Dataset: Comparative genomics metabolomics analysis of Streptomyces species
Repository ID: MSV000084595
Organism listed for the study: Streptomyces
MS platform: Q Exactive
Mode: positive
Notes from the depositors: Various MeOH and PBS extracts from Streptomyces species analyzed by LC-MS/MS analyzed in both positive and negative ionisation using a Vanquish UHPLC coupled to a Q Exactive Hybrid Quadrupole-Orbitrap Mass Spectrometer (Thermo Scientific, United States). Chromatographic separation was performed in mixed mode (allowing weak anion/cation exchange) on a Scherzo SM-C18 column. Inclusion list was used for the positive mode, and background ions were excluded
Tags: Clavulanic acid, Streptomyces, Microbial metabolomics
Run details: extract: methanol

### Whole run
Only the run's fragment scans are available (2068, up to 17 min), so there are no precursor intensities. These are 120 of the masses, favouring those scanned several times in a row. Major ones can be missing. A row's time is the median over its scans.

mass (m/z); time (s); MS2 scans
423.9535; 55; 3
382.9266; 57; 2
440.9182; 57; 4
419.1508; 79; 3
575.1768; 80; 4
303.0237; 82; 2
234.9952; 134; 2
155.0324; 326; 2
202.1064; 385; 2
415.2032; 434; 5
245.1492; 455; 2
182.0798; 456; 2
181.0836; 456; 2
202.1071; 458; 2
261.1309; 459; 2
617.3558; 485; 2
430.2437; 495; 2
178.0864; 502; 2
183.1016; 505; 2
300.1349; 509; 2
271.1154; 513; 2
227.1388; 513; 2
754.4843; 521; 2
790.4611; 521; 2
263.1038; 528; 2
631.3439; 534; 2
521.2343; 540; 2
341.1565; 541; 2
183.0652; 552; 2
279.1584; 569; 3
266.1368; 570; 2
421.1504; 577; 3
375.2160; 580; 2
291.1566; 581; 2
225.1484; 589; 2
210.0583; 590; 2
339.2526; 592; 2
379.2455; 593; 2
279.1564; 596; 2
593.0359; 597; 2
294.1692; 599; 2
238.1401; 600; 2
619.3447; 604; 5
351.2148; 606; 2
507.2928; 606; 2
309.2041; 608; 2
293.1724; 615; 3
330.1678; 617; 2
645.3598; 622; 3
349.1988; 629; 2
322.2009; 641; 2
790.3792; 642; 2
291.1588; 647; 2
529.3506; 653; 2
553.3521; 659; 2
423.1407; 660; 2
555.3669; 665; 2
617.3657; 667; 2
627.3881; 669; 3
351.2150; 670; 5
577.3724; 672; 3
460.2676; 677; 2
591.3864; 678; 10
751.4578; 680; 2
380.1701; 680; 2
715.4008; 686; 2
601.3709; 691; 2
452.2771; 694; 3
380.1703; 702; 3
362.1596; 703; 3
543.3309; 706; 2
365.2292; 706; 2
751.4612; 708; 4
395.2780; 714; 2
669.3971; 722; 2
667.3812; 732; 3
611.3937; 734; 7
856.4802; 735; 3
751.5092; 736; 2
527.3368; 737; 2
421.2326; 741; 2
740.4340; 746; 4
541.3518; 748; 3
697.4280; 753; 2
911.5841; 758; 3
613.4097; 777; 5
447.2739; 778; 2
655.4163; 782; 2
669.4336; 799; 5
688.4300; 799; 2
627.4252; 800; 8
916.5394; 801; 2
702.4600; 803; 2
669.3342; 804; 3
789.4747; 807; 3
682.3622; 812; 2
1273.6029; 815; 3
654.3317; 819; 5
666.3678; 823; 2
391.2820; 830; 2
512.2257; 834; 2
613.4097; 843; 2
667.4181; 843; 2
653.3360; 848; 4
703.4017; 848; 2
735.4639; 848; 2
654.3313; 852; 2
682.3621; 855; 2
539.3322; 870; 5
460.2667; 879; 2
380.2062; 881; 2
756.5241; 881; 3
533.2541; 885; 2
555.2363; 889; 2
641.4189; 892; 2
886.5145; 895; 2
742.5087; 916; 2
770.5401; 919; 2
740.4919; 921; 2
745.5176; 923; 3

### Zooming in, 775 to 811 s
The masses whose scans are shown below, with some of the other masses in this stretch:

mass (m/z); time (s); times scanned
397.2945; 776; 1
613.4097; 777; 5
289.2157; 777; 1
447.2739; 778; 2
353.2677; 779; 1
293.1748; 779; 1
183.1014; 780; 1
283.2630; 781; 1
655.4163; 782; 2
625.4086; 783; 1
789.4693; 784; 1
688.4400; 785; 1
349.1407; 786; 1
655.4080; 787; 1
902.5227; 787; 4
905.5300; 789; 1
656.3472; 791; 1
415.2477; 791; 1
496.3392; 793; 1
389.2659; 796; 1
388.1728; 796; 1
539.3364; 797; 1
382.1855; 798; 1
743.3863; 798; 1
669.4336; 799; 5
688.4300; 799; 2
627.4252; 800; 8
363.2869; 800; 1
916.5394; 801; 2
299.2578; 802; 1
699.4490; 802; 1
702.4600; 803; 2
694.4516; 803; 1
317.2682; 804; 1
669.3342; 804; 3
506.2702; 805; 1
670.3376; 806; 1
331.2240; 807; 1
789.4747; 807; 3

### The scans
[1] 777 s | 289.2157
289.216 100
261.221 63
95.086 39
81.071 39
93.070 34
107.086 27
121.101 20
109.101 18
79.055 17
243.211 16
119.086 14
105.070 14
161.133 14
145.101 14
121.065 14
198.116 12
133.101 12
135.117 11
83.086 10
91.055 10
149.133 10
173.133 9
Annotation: Ion formula C19H29O2+; adduct and structure open.
Annotated peaks: 79.055: C6H7+; 81.071: C6H9+; 83.086: C6H11+; 91.055: C7H7+; 93.070: C7H9+; 95.086: C7H11+; 105.070: C8H9+; 107.086: C8H11+; 109.101: C8H13+; 119.086: C9H11+; 121.065: C8H9O+; 121.101: C9H13+; 133.101: C10H13+; 135.117: C10H15+; 145.101: C11H13+; 149.133: C11H17+; 161.133: C12H17+; 173.133: C13H17+; 243.211: C18H27+ (loss of CH2O2); 261.221: C18H29O+ (loss of CO); 289.216: precursor

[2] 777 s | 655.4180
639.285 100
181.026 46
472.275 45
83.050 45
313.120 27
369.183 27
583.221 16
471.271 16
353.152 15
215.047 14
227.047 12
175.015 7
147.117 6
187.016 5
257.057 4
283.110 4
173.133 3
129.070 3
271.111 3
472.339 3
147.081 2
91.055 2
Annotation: Ion formula probably C37H60NaO8+.

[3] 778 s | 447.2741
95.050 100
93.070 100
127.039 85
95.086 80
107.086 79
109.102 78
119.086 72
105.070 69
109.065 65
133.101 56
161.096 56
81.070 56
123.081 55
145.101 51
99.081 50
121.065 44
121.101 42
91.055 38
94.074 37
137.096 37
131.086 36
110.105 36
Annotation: Ion formula probably C26H39O6+.
Annotated peaks: 81.070: C6H9+; 91.055: C7H7+; 93.070: C7H9+; 95.050: C6H7O+; 95.086: C7H11+; 99.081: C6H11O+; 105.070: C8H9+; 107.086: C8H11+; 109.065: C7H9O+; 109.102: C8H13+; 119.086: C9H11+; 121.065: C8H9O+; 121.101: C9H13+; 123.081: C8H11O+; 127.039: C6H7O3+; 131.086: C10H11+; 133.101: C10H13+; 137.096: C9H13O+; 145.101: C11H13+; 161.096: C11H13O+

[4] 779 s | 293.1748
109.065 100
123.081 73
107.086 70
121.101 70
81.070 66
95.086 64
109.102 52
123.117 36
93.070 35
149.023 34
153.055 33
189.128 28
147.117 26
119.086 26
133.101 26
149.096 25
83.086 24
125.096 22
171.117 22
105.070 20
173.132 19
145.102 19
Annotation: Ion formula C17H25O4+; adduct and structure open.
Annotated peaks: 81.070: C6H9+; 83.086: C6H11+; 93.070: C7H9+; 95.086: C7H11+; 105.070: C8H9+; 107.086: C8H11+; 109.065: C7H9O+; 109.102: C8H13+; 119.086: C9H11+; 121.101: C9H13+; 123.081: C8H11O+; 123.117: C9H15+; 125.096: C8H13O+; 133.101: C10H13+; 145.102: C11H13+; 147.117: C11H15+; 149.023: C8H5O3+; 149.096: C10H13O+; 153.055: C8H9O3+; 171.117: C13H15+; 173.132: C13H17+; 189.128: C13H17O+

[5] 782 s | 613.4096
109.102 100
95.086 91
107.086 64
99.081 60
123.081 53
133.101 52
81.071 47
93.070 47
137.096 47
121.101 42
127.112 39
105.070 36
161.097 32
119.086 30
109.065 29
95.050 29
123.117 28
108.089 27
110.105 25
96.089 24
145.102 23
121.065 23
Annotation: Ion formula C37H57O7+; adduct and structure open.
Annotated peaks: 81.071: C6H9+; 93.070: C7H9+; 95.050: C6H7O+; 95.086: C7H11+; 99.081: C6H11O+; 105.070: C8H9+; 107.086: C8H11+; 109.065: C7H9O+; 109.102: C8H13+; 119.086: C9H11+; 121.065: C8H9O+; 121.101: C9H13+; 123.081: C8H11O+; 123.117: C9H15+; 127.112: C8H15O+; 133.101: C10H13+; 137.096: C9H13O+; 145.102: C11H13+; 161.097: C11H13O+

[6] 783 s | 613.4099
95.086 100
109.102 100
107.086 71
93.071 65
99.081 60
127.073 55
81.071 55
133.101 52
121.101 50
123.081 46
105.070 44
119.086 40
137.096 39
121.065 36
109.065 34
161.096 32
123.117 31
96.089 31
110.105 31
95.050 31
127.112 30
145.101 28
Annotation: Ion formula probably C37H57O7+.
Annotated peaks: 81.071: C6H9+; 93.071: C7H9+; 95.050: C6H7O+; 95.086: C7H11+; 99.081: C6H11O+; 105.070: C8H9+; 107.086: C8H11+; 109.065: C7H9O+; 109.102: C8H13+; 119.086: C9H11+; 121.065: C8H9O+; 121.101: C9H13+; 123.081: C8H11O+; 123.117: C9H15+; 127.112: C8H15O+; 133.101: C10H13+; 137.096: C9H13O+; 145.101: C11H13+; 161.096: C11H13O+

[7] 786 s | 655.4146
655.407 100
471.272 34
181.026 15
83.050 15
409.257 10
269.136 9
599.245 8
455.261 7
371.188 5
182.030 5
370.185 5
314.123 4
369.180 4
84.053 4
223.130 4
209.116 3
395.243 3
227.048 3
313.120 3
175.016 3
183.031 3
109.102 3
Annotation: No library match. Formula: undetermined. Small ions: 109.102 C8H13+, 83.050 C5H7O+.

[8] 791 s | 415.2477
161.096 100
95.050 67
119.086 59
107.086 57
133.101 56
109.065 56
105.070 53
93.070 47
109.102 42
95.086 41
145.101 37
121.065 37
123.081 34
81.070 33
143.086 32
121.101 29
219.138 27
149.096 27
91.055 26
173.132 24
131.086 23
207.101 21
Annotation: Ion formula C25H35O5+; adduct and structure open.
Annotated peaks: 81.070: C6H9+; 91.055: C7H7+; 93.070: C7H9+; 95.050: C6H7O+; 95.086: C7H11+; 105.070: C8H9+; 107.086: C8H11+; 109.065: C7H9O+; 109.102: C8H13+; 119.086: C9H11+; 121.065: C8H9O+; 121.101: C9H13+; 123.081: C8H11O+; 131.086: C10H11+; 133.101: C10H13+; 143.086: C11H11+; 145.101: C11H13+; 149.096: C10H13O+; 161.096: C11H13O+; 173.132: C13H17+; 207.101: C12H15O3+; 219.138: C14H19O2+

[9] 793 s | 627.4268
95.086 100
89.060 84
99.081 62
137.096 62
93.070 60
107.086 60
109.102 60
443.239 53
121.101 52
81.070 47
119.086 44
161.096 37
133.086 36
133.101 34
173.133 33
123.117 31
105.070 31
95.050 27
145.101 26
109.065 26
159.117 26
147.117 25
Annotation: Level 4: C38H58O7 | [M+H]+.
Annotated peaks: 81.070: C6H9+; 93.070: C7H9+; 95.050: C6H7O+; 95.086: C7H11+; 99.081: C6H11O+; 105.070: C8H9+; 107.086: C8H11+; 109.065: C7H9O+; 109.102: C8H13+; 119.086: C9H11+; 121.101: C9H13+; 123.117: C9H15+; 133.101: C10H13+; 137.096: C9H13O+; 145.101: C11H13+; 147.117: C11H15+; 159.117: C12H15+; 161.096: C11H13O+; 173.133: C13H17+

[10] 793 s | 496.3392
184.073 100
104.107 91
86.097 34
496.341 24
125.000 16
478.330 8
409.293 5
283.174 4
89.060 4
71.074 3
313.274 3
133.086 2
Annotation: Fragments are those of a lysophosphatidylcholine. Mass fits LPC 16:0, C24H50NO7P, as [M+H]+.
Annotated peaks: 86.097: C5H12N+; 104.107: C5H14NO+; 125.000: C2H6O4P+; 184.073: C5H15NO4P+; 478.330: C24H49NO6P+ (loss of H2O); 496.341: precursor

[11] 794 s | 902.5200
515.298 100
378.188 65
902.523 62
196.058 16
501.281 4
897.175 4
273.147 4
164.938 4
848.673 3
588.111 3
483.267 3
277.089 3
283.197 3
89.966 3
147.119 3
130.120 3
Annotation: Ion C47H77NNaO14+, likely [M+Na]+ of C47H77NO14; structure open.

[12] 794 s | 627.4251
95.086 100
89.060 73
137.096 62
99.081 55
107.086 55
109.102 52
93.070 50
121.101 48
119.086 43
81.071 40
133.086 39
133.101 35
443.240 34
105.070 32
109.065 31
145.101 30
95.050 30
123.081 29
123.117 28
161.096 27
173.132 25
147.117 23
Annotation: C38H59O7+ fits the precursor's mass; [M+H]+ of C38H58O7. Structure not assigned.
Annotated peaks: 81.071: C6H9+; 93.070: C7H9+; 95.050: C6H7O+; 95.086: C7H11+; 99.081: C6H11O+; 105.070: C8H9+; 107.086: C8H11+; 109.065: C7H9O+; 109.102: C8H13+; 119.086: C9H11+; 121.101: C9H13+; 123.081: C8H11O+; 123.117: C9H15+; 133.101: C10H13+; 137.096: C9H13O+; 145.101: C11H13+; 147.117: C11H15+; 161.096: C11H13O+; 173.132: C13H17+

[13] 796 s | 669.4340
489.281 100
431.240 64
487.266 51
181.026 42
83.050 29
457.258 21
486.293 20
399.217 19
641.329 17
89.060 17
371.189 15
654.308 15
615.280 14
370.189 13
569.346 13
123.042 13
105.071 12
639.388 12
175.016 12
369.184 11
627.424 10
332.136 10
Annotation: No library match. Formula: undetermined. Mass differences fit C2H2O to 627.424. Small ions: 105.071 C8H9+, 89.060 C4H9O2+.

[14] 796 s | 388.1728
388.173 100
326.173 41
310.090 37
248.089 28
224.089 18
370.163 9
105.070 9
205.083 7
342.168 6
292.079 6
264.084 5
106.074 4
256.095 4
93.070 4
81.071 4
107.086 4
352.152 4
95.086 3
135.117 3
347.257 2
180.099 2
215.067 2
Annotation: Ion C19H27NNaO6+, likely [M+Na]+ of C19H27NO6; structure open.
Structure candidates for C19H27NO6 [M+Na]+, most likely first: 44% Harzianic acid, CCCC=CC=CC(O)=C1C(=O)C(CC(O)(C(=O)O)C(C)C)N(C)C1=O; 3% CCCC=CC=CC(O)=C1C(=O)NC(CC(O)(C(=O)O)C(C)CC)C1=O (in silico); 53% something else
Annotated peaks: 81.071: C6H9+; 93.070: C7H9+; 95.086: C7H11+; 105.070: C8H9+; 107.086: C8H11+; 135.117: C10H15+; 180.099: C8H15NNaO2+; 205.083: C10H14NaO3+; 224.089: C9H15NNaO4+; 248.089: C11H15NNaO4+; 256.095: C13H15NNaO3+; 264.084: C11H15NNaO5+; 292.079: C12H15NNaO6+ (loss of C7H12); 326.173: C18H25NNaO3+ (loss of CH2O3); 342.168: C18H25NNaO4+ (loss of CH2O2); 370.163: C19H25NNaO5+ (loss of H2O); 388.173: precursor

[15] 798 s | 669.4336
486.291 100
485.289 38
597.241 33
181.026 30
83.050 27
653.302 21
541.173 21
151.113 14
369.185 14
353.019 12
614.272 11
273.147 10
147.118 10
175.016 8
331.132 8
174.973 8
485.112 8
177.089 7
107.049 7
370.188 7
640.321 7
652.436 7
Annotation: Ion formula probably C38H62NaO8+.

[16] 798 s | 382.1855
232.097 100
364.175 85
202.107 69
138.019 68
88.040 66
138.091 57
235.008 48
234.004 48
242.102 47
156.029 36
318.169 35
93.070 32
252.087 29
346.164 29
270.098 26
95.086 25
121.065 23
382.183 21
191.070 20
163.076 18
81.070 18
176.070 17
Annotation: Ion C19H28NO7+, likely [M+H]+ of C19H27NO7; structure open.
Annotated peaks: 81.070: C6H9+; 88.040: C3H6NO2+; 93.070: C7H9+; 95.086: C7H11+; 121.065: C8H9O+; 138.019: C6H4NO3+; 138.091: C8H12NO+; 156.029: C6H6NO4+; 163.076: C10H11O2+; 176.070: C10H10NO2+; 191.070: C11H11O3+; 202.107: C9H16NO4+; 232.097: C13H14NO3+; 252.087: C12H14NO5+; 270.098: C12H16NO6+; 382.183: precursor

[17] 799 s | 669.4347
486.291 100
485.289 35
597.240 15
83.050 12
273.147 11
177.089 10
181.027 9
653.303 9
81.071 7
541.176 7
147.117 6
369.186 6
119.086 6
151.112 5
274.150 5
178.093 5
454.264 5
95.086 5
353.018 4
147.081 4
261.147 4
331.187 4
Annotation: Ion formula probably C38H62NaO8+.

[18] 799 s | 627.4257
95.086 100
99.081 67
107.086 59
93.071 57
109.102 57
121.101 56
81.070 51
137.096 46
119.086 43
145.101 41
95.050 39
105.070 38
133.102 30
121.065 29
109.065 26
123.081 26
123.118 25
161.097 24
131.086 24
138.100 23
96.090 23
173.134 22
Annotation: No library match. Formula candidates: C38H59O7+, score 0.85. If right, neutral C38H58O7, [M+H]+. If C38H59O7+: fragment formulas: 173.134 C13H17+, 161.097 C11H13O+, 145.101 C11H13+, 137.096 C9H13O+, 133.102 C10H13+, 131.086 C10H11+, 123.118 C9H15+, 123.081 C8H11O+, 121.101 C9H13+, 121.065 C8H9O+, 119.086 C9H11+, 109.102 C8H13+, 109.065 C7H9O+, 107.086 C8H11+, 105.070 C8H9+, 99.081 C6H11O+, 95.086 C7H11+, 95.050 C6H7O+, 93.071 C7H9+, 81.070 C6H9+.

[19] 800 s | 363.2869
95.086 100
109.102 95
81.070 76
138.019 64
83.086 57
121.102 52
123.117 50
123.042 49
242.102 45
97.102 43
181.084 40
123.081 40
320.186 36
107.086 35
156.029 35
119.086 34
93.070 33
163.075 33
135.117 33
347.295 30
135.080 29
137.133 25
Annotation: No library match. Formula candidates: C21H40NaO3+, score 0.10. Small ions: 138.019 C6H4NO3+, 137.133 C10H17+, 135.117 C10H15+, 135.080 C9H11O+, 123.117 C9H15+, 123.081 C8H11O+, 121.102 C9H13+, 119.086 C9H11+, 109.102 C8H13+, 107.086 C8H11+, 97.102 C7H13+, 95.086 C7H11+, 93.070 C7H9+, 83.086 C6H11+, 81.070 C6H9+.

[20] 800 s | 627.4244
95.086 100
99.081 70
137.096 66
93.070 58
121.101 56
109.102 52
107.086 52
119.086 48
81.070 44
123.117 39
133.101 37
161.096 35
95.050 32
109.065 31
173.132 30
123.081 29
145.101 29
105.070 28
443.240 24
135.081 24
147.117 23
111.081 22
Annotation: Level 3: related to the [M+H]+ ion of carbenoxolone, CC1(C(=O)O)CCC2(C)CCC3(C)C(=CC(=O)C4C5(C)CCC(OC(=O)CCC(=O)O)C(C)(C)C5CCC43C)C2C1, with +C4H8 (+56.0626 Da). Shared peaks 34, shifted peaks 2. Ion C38H59O7+, neutral C38H58O7. Treat the relationship as a lead only.
Annotated peaks: 81.070: C6H9+; 93.070: C7H9+; 95.050: C6H7O+; 95.086: C7H11+; 105.070: C8H9+; 107.086: C8H11+; 109.065: C7H9O+; 109.102: C8H13+; 111.081: C7H11O+; 119.086: C9H11+; 121.101: C9H13+; 123.081: C8H11O+; 123.117: C9H15+; 133.101: C10H13+; 135.081: C9H11O+; 145.101: C11H13+; 147.117: C11H15+; 161.096: C11H13O+; 173.132: C13H17+

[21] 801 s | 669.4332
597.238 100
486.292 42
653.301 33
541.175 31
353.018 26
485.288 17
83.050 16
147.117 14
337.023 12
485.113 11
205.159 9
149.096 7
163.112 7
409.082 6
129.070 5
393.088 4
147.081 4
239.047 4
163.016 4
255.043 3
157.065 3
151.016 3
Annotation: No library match. Formula: undetermined. Small ions: 163.112 C11H15O+, 149.096 C10H13O+, 147.117 C11H15+, 83.050 C5H7O+.

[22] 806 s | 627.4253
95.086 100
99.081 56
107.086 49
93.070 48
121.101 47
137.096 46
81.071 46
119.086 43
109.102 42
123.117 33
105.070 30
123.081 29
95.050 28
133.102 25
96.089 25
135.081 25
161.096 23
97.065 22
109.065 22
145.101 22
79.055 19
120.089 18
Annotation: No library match. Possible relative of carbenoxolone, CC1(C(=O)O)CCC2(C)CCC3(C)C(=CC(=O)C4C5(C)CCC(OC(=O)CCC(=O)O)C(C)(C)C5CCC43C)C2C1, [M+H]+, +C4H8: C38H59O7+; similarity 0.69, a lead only. Formula candidates: C38H59O7+, score 0.80. If right, neutral C38H58O7, [M+H]+. If C38H59O7+: fragment formulas: 161.096 C11H13O+, 145.101 C11H13+, 137.096 C9H13O+, 135.081 C9H11O+, 133.102 C10H13+, 123.117 C9H15+, 123.081 C8H11O+, 121.101 C9H13+, 119.086 C9H11+, 109.102 C8H13+, 109.065 C7H9O+, 107.086 C8H11+, 105.070 C8H9+, 99.081 C6H11O+, 97.065 C6H9O+, 95.086 C7H11+, 95.050 C6H7O+, 93.070 C7H9+, 81.071 C6H9+, 79.055 C6H7+.

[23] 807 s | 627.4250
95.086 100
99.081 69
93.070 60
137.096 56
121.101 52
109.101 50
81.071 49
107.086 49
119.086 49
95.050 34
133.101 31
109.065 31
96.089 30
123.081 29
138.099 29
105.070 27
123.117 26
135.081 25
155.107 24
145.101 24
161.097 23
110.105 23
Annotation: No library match. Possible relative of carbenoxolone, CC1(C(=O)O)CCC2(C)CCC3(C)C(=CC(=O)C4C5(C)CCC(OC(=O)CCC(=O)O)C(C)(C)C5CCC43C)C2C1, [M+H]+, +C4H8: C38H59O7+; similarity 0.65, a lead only. Formula candidates: C38H59O7+, score 0.75. If right, neutral C38H58O7, [M+H]+. If C38H59O7+: fragment formulas: 161.097 C11H13O+, 155.107 C9H15O2+, 145.101 C11H13+, 137.096 C9H13O+, 135.081 C9H11O+, 133.101 C10H13+, 123.117 C9H15+, 123.081 C8H11O+, 121.101 C9H13+, 119.086 C9H11+, 109.101 C8H13+, 109.065 C7H9O+, 107.086 C8H11+, 105.070 C8H9+, 99.081 C6H11O+, 95.086 C7H11+, 95.050 C6H7O+, 93.070 C7H9+, 81.071 C6H9+.

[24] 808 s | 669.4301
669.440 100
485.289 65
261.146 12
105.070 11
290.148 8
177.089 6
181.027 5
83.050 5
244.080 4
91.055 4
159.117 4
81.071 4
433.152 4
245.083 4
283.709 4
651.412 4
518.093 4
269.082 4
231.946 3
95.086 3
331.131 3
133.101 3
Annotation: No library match. Formula: undetermined. Small ions: 159.117 C12H15+, 133.101 C10H13+, 105.070 C8H9+, 95.086 C7H11+, 91.055 C7H7+, 83.050 C5H7O+.

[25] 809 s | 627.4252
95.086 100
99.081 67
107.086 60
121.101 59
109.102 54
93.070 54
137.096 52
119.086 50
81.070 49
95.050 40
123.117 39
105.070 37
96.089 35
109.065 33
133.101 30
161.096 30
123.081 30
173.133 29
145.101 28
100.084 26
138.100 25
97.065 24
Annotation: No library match. Formula candidates: C38H59O7+, score 0.83. If right, neutral C38H58O7, [M+H]+. If C38H59O7+: assigned product ions: 173.133 C13H17+, 161.096 C11H13O+, 145.101 C11H13+, 137.096 C9H13O+, 133.101 C10H13+, 123.117 C9H15+, 123.081 C8H11O+, 121.101 C9H13+, 119.086 C9H11+, 109.102 C8H13+, 109.065 C7H9O+, 107.086 C8H11+, 105.070 C8H9+, 99.081 C6H11O+, 97.065 C6H9O+, 95.086 C7H11+, 95.050 C6H7O+, 93.070 C7H9+, 81.070 C6H9+.

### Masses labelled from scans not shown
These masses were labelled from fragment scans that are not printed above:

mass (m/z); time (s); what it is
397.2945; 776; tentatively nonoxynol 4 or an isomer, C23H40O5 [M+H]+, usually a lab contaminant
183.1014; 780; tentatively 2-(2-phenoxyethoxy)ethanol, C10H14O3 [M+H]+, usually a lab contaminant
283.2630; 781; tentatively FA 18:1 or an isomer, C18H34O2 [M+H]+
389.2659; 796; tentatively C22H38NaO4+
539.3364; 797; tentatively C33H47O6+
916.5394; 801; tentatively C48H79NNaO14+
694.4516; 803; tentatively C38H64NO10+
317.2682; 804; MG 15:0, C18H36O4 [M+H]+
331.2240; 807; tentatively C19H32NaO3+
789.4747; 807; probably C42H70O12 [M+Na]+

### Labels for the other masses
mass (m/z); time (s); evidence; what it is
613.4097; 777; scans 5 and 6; C37H57O7+
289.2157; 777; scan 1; C19H29O2+
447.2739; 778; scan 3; tentatively C26H39O6+
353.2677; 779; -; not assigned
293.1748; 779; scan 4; C17H25O4+
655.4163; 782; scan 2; tentatively C37H60NaO8+
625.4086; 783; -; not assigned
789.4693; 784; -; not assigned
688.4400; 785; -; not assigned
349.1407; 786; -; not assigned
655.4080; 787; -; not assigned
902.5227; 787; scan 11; probably C47H77NO14 [M+Na]+
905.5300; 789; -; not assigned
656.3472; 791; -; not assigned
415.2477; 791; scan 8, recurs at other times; C25H35O5+ (perhaps background, or a peak's tail)
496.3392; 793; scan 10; LPC 16:0, C24H50NO7P [M+H]+
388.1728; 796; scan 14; probably C19H27NO6 [M+Na]+
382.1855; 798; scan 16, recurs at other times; probably C19H27NO7 [M+H]+ (perhaps background, or a peak's tail)
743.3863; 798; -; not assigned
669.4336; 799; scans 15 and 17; tentatively C38H62NaO8+
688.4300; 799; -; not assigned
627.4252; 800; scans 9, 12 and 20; probably C38H58O7 [M+H]+
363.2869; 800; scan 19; not assigned
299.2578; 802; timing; probably [M+H-H2O]+ of the molecule that gives 317.2682 (MG 15:0)
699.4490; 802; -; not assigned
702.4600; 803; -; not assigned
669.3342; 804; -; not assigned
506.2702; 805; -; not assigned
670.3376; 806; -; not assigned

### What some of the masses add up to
- At 804 s, 2 masses probably come from one molecule, MG 15:0 (C18H36O4): 317.2682 [M+H]+ and 299.2578 [M+H-H2O]+.